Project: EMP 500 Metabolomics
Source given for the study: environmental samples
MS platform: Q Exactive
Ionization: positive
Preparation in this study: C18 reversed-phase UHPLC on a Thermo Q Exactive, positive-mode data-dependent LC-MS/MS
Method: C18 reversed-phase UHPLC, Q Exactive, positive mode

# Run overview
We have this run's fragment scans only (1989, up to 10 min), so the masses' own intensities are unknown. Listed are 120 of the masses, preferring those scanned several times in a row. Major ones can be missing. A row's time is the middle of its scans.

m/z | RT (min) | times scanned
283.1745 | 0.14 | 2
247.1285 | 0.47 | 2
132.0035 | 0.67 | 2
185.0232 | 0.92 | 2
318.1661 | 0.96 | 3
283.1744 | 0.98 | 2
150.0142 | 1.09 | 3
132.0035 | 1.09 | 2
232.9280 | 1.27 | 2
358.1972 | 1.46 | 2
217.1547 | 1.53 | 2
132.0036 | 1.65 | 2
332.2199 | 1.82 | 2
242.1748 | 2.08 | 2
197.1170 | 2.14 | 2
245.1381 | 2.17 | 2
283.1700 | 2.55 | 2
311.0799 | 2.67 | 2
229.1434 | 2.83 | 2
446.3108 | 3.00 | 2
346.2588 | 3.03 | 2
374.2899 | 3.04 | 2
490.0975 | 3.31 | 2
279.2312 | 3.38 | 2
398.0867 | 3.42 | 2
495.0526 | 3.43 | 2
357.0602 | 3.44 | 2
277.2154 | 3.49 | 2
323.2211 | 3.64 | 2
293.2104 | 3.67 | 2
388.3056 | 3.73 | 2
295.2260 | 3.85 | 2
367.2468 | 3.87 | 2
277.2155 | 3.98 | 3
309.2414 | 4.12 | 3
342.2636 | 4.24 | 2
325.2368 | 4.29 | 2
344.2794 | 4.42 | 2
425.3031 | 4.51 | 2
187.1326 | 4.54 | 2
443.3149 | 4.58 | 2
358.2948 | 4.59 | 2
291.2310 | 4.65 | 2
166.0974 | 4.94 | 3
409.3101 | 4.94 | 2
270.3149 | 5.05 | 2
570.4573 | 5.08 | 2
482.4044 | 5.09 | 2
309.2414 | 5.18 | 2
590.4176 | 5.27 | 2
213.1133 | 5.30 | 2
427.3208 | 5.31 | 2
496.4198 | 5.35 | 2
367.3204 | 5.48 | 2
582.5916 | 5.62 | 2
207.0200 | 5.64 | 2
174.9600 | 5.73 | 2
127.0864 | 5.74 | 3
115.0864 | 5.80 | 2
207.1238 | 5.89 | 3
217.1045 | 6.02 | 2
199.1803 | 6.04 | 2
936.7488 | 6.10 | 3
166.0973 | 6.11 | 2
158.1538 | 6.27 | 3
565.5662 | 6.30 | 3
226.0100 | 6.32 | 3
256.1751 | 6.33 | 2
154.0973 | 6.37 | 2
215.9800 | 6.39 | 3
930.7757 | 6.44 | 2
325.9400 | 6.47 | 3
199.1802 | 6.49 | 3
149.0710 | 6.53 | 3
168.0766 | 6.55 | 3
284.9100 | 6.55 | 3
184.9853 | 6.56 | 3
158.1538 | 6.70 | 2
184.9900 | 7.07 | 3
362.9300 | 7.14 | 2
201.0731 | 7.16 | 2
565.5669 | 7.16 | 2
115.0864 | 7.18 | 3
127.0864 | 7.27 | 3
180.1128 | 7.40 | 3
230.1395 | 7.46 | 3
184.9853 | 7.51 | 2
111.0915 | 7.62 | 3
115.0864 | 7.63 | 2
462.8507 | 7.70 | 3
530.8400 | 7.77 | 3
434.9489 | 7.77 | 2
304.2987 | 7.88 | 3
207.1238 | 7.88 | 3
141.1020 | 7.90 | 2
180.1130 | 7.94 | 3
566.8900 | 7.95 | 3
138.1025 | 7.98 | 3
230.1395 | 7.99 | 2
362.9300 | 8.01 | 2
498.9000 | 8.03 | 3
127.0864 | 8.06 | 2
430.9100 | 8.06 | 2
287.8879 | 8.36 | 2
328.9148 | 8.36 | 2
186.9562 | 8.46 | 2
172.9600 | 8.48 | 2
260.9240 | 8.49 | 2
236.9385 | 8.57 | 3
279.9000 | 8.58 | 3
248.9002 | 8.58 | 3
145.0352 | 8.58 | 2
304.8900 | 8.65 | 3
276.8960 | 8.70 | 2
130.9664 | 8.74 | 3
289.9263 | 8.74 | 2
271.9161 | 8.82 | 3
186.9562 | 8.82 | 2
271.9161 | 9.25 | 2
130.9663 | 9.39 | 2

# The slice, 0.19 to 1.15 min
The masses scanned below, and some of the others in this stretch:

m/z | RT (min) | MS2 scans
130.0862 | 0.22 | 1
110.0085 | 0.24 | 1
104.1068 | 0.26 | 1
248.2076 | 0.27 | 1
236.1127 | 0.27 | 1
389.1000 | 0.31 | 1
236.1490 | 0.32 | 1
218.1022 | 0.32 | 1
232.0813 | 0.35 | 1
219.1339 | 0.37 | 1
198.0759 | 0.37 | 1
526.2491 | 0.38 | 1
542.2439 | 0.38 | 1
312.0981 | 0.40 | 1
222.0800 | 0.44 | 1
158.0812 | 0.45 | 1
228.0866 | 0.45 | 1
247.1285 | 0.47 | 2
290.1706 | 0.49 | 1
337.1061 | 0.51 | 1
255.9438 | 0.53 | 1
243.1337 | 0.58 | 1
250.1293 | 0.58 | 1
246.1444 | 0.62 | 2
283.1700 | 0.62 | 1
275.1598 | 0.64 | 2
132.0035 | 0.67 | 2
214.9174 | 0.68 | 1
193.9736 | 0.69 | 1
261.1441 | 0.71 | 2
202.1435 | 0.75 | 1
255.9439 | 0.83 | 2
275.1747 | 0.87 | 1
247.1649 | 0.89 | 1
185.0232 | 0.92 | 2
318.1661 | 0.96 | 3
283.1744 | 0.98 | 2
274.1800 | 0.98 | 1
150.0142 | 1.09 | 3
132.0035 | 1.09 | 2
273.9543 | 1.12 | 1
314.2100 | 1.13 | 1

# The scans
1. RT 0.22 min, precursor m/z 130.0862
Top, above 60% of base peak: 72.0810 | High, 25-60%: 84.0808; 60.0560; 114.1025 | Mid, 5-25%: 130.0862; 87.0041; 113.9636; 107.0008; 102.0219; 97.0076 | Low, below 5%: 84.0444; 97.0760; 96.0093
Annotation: Ion C6H12NO2+, likely [M+H]+ of C6H11NO2; structure open.
Annotated peaks:
130.0862 = precursor
84.0808 = C5H10N+ loss of CH2O2
84.0444 = C4H6NO+ loss of C2H6O
72.0810 = C4H10N+ loss of C2H2O2

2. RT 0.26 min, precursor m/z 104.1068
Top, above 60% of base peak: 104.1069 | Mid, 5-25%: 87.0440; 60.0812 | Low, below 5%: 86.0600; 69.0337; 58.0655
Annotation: Composition C5H14NO+; not identified further. May be an in-source fragment.

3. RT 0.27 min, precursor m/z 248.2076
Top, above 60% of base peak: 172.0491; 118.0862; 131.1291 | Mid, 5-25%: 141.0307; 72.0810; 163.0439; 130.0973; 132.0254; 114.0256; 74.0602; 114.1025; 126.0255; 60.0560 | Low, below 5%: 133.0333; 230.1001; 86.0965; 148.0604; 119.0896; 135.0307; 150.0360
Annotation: By mass alone: 131.1291 C5H15N4+, 130.0973 C5H12N3O+.

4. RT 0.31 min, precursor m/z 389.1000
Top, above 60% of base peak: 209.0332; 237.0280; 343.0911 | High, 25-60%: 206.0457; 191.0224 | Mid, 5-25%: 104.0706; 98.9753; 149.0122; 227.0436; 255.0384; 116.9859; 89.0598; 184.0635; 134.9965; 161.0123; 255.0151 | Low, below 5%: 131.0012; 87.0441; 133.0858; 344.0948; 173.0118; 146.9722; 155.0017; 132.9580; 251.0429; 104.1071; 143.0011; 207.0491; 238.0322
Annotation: By mass alone: 104.0706 C4H10NO2+, 89.0598 C4H9O2+.

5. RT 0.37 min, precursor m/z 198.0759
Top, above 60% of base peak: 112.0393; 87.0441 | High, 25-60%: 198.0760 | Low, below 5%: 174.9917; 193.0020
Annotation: Ion C9H12NO4+, likely [M+H]+ of C9H11NO4; structure open.
Annotated peaks:
198.0760 = precursor
112.0393 = C5H6NO2+ loss of C4H6O2
87.0441 = C4H7O2+ loss of C5H5NO2

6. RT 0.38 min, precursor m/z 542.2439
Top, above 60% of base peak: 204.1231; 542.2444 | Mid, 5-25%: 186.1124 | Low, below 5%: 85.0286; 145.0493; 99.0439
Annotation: Ranked ion formulas (unconfirmed): C26H40NO9S+ 0.16.

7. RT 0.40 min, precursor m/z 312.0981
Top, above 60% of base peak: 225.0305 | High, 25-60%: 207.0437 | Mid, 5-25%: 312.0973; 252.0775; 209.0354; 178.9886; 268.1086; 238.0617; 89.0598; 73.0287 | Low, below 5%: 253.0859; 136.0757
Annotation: Neutral losses: C2H4O2 to 252.0775. By mass alone: 89.0598 C4H9O2+, 73.0287 C3H5O2+.

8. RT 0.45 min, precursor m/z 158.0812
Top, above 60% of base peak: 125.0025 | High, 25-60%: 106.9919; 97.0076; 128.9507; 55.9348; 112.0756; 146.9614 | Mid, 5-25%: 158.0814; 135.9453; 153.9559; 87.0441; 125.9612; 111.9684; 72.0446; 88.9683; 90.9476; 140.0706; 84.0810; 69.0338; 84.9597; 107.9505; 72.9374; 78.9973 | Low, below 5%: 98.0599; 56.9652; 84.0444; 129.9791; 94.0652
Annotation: Tentative composition C7H12NO3+. Some main peaks are unassigned, so the spectrum may be mixed.

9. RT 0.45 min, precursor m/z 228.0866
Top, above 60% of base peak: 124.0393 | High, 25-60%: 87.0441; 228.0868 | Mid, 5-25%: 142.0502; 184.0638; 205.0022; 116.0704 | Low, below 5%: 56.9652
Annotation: Tentative composition C9H11N5NaO+. Another ion of the same compound would help confirm this.

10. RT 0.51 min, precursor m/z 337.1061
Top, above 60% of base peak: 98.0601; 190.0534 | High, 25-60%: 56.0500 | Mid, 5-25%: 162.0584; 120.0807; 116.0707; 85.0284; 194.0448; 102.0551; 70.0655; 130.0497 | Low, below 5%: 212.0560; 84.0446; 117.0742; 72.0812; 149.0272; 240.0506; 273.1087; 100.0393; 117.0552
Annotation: By mass alone: 130.0497 C5H8NO3+, 120.0807 C8H10N+, 116.0707 C5H10NO2+, 102.0551 C4H8NO2+, 98.0601 C5H8NO+, 85.0284 C4H5O2+, 70.0655 C4H8N+, 56.0500 C3H6N+. Ranked ion formulas (unconfirmed): C12H21N2O7S+ 0.48.

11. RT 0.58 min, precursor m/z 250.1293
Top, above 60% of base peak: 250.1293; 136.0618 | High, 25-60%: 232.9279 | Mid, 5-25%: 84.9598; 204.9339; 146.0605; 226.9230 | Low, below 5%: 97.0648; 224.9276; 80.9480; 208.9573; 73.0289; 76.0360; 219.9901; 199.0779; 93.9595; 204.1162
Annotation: Composition C11H16N5O2+; not identified further. This scan alone may not settle the call.
Annotated peaks:
250.1293 = precursor
146.0605 = C9H8NO+ loss of C2H8N4O
136.0618 = C5H6N5+ loss of C6H10O2
97.0648 = C6H9O+ loss of C5H7N5O

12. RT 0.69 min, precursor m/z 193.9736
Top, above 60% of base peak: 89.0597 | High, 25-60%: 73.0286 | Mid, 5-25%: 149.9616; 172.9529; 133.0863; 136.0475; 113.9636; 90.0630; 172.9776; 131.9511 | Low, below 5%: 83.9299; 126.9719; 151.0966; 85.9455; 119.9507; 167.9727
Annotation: No annotation.

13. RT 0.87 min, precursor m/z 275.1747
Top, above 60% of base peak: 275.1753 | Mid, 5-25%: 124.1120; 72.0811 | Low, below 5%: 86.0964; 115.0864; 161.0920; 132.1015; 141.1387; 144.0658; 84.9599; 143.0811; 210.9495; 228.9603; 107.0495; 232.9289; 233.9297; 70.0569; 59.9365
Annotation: Ion C16H23N2O2+, likely [M+H]+ of C16H22N2O2; structure open.
Annotated peaks:
275.1753 = precursor
143.0811 = C6H11N2O2+ loss of C10H12
141.1387 = C8H17N2+ loss of C8H6O2
132.1015 = C6H14NO2+ loss of C10H9N
124.1120 = C8H14N+ loss of C8H9NO2
115.0864 = C5H11N2O+ loss of C11H12O
107.0495 = C7H7O+ loss of C9H16N2O
86.0964 = C5H12N+ loss of C11H11NO2
72.0811 = C4H10N+

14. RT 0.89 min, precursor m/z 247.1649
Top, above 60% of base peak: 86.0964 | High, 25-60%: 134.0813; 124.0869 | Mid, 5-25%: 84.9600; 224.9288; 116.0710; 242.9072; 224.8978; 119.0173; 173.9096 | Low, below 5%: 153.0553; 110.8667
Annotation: Ion C11H23N2O4+, likely [M+H]+ of C11H22N2O4; structure open. Likely class: Carboxylic acids and derivatives. This scan alone may not settle the call.
Annotated peaks:
134.0813 = C5H12NO3+ loss of C6H11NO
116.0710 = C5H10NO2+ loss of C6H13NO2
86.0964 = C5H12N+ loss of C6H11NO4

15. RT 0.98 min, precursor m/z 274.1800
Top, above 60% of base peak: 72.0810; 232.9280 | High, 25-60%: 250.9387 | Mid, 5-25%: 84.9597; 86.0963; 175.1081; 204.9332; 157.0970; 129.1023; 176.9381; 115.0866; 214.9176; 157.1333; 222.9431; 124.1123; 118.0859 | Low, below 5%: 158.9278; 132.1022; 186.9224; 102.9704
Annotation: By mass alone: 124.1123 C8H14N+, 118.0859 C5H12NO2+, 86.0963 C5H12N+, 72.0810 C4H10N+. Commonly read as 86.0963 (leucine or isoleucine immonium), though other structures fit.

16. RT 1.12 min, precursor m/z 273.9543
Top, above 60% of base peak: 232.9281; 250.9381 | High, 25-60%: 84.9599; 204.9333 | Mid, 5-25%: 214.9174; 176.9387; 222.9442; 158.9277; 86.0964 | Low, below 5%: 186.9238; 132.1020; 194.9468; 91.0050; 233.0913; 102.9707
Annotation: Likely inorganic or metal-containing ion.

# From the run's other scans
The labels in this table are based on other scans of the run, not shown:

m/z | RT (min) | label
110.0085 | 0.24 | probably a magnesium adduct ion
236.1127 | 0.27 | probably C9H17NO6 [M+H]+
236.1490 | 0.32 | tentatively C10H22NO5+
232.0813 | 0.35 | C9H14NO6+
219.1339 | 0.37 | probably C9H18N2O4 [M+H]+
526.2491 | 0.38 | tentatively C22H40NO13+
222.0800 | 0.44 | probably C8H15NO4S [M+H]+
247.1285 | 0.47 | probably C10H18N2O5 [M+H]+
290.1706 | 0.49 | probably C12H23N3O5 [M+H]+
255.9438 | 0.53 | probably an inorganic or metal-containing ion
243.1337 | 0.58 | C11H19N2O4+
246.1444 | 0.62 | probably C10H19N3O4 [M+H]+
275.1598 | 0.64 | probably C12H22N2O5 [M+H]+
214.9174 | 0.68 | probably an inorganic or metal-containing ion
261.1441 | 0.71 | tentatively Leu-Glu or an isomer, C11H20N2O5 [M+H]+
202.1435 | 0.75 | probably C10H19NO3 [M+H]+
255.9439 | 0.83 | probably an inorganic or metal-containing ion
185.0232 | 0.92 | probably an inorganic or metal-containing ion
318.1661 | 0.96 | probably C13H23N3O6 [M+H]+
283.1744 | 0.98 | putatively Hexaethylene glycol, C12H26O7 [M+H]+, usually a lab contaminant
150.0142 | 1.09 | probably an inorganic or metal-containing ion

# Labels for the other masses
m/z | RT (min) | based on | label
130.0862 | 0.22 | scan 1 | probably C6H11NO2 [M+H]+
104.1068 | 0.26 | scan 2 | probably C5H14NO+
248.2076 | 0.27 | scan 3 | unlabelled
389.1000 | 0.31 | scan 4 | unlabelled
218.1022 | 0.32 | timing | probably [M+H-H2O]+ of the molecule that gives 236.1127 (C9H17NO6)
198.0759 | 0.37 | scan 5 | probably C9H11NO4 [M+H]+
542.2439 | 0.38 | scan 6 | unlabelled
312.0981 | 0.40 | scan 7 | unlabelled
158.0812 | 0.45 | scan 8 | tentatively C7H12NO3+ (the spectrum may be mixed)
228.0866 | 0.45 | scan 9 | tentatively C9H11N5NaO+
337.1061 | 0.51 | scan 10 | unlabelled
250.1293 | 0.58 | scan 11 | probably C11H16N5O2+
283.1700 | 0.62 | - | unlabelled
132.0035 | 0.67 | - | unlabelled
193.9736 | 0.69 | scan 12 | unlabelled
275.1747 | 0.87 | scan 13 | probably C16H22N2O2 [M+H]+
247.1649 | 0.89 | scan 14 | probably C11H22N2O4 [M+H]+
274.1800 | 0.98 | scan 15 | unlabelled
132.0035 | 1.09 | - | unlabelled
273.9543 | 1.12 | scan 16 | probably an inorganic or metal-containing ion
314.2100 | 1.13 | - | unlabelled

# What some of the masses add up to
- At 0.27 min, 2 masses probably come from one molecule, C9H17NO6: 236.1127 [M+H]+ and 218.1022 [M+H-H2O]+.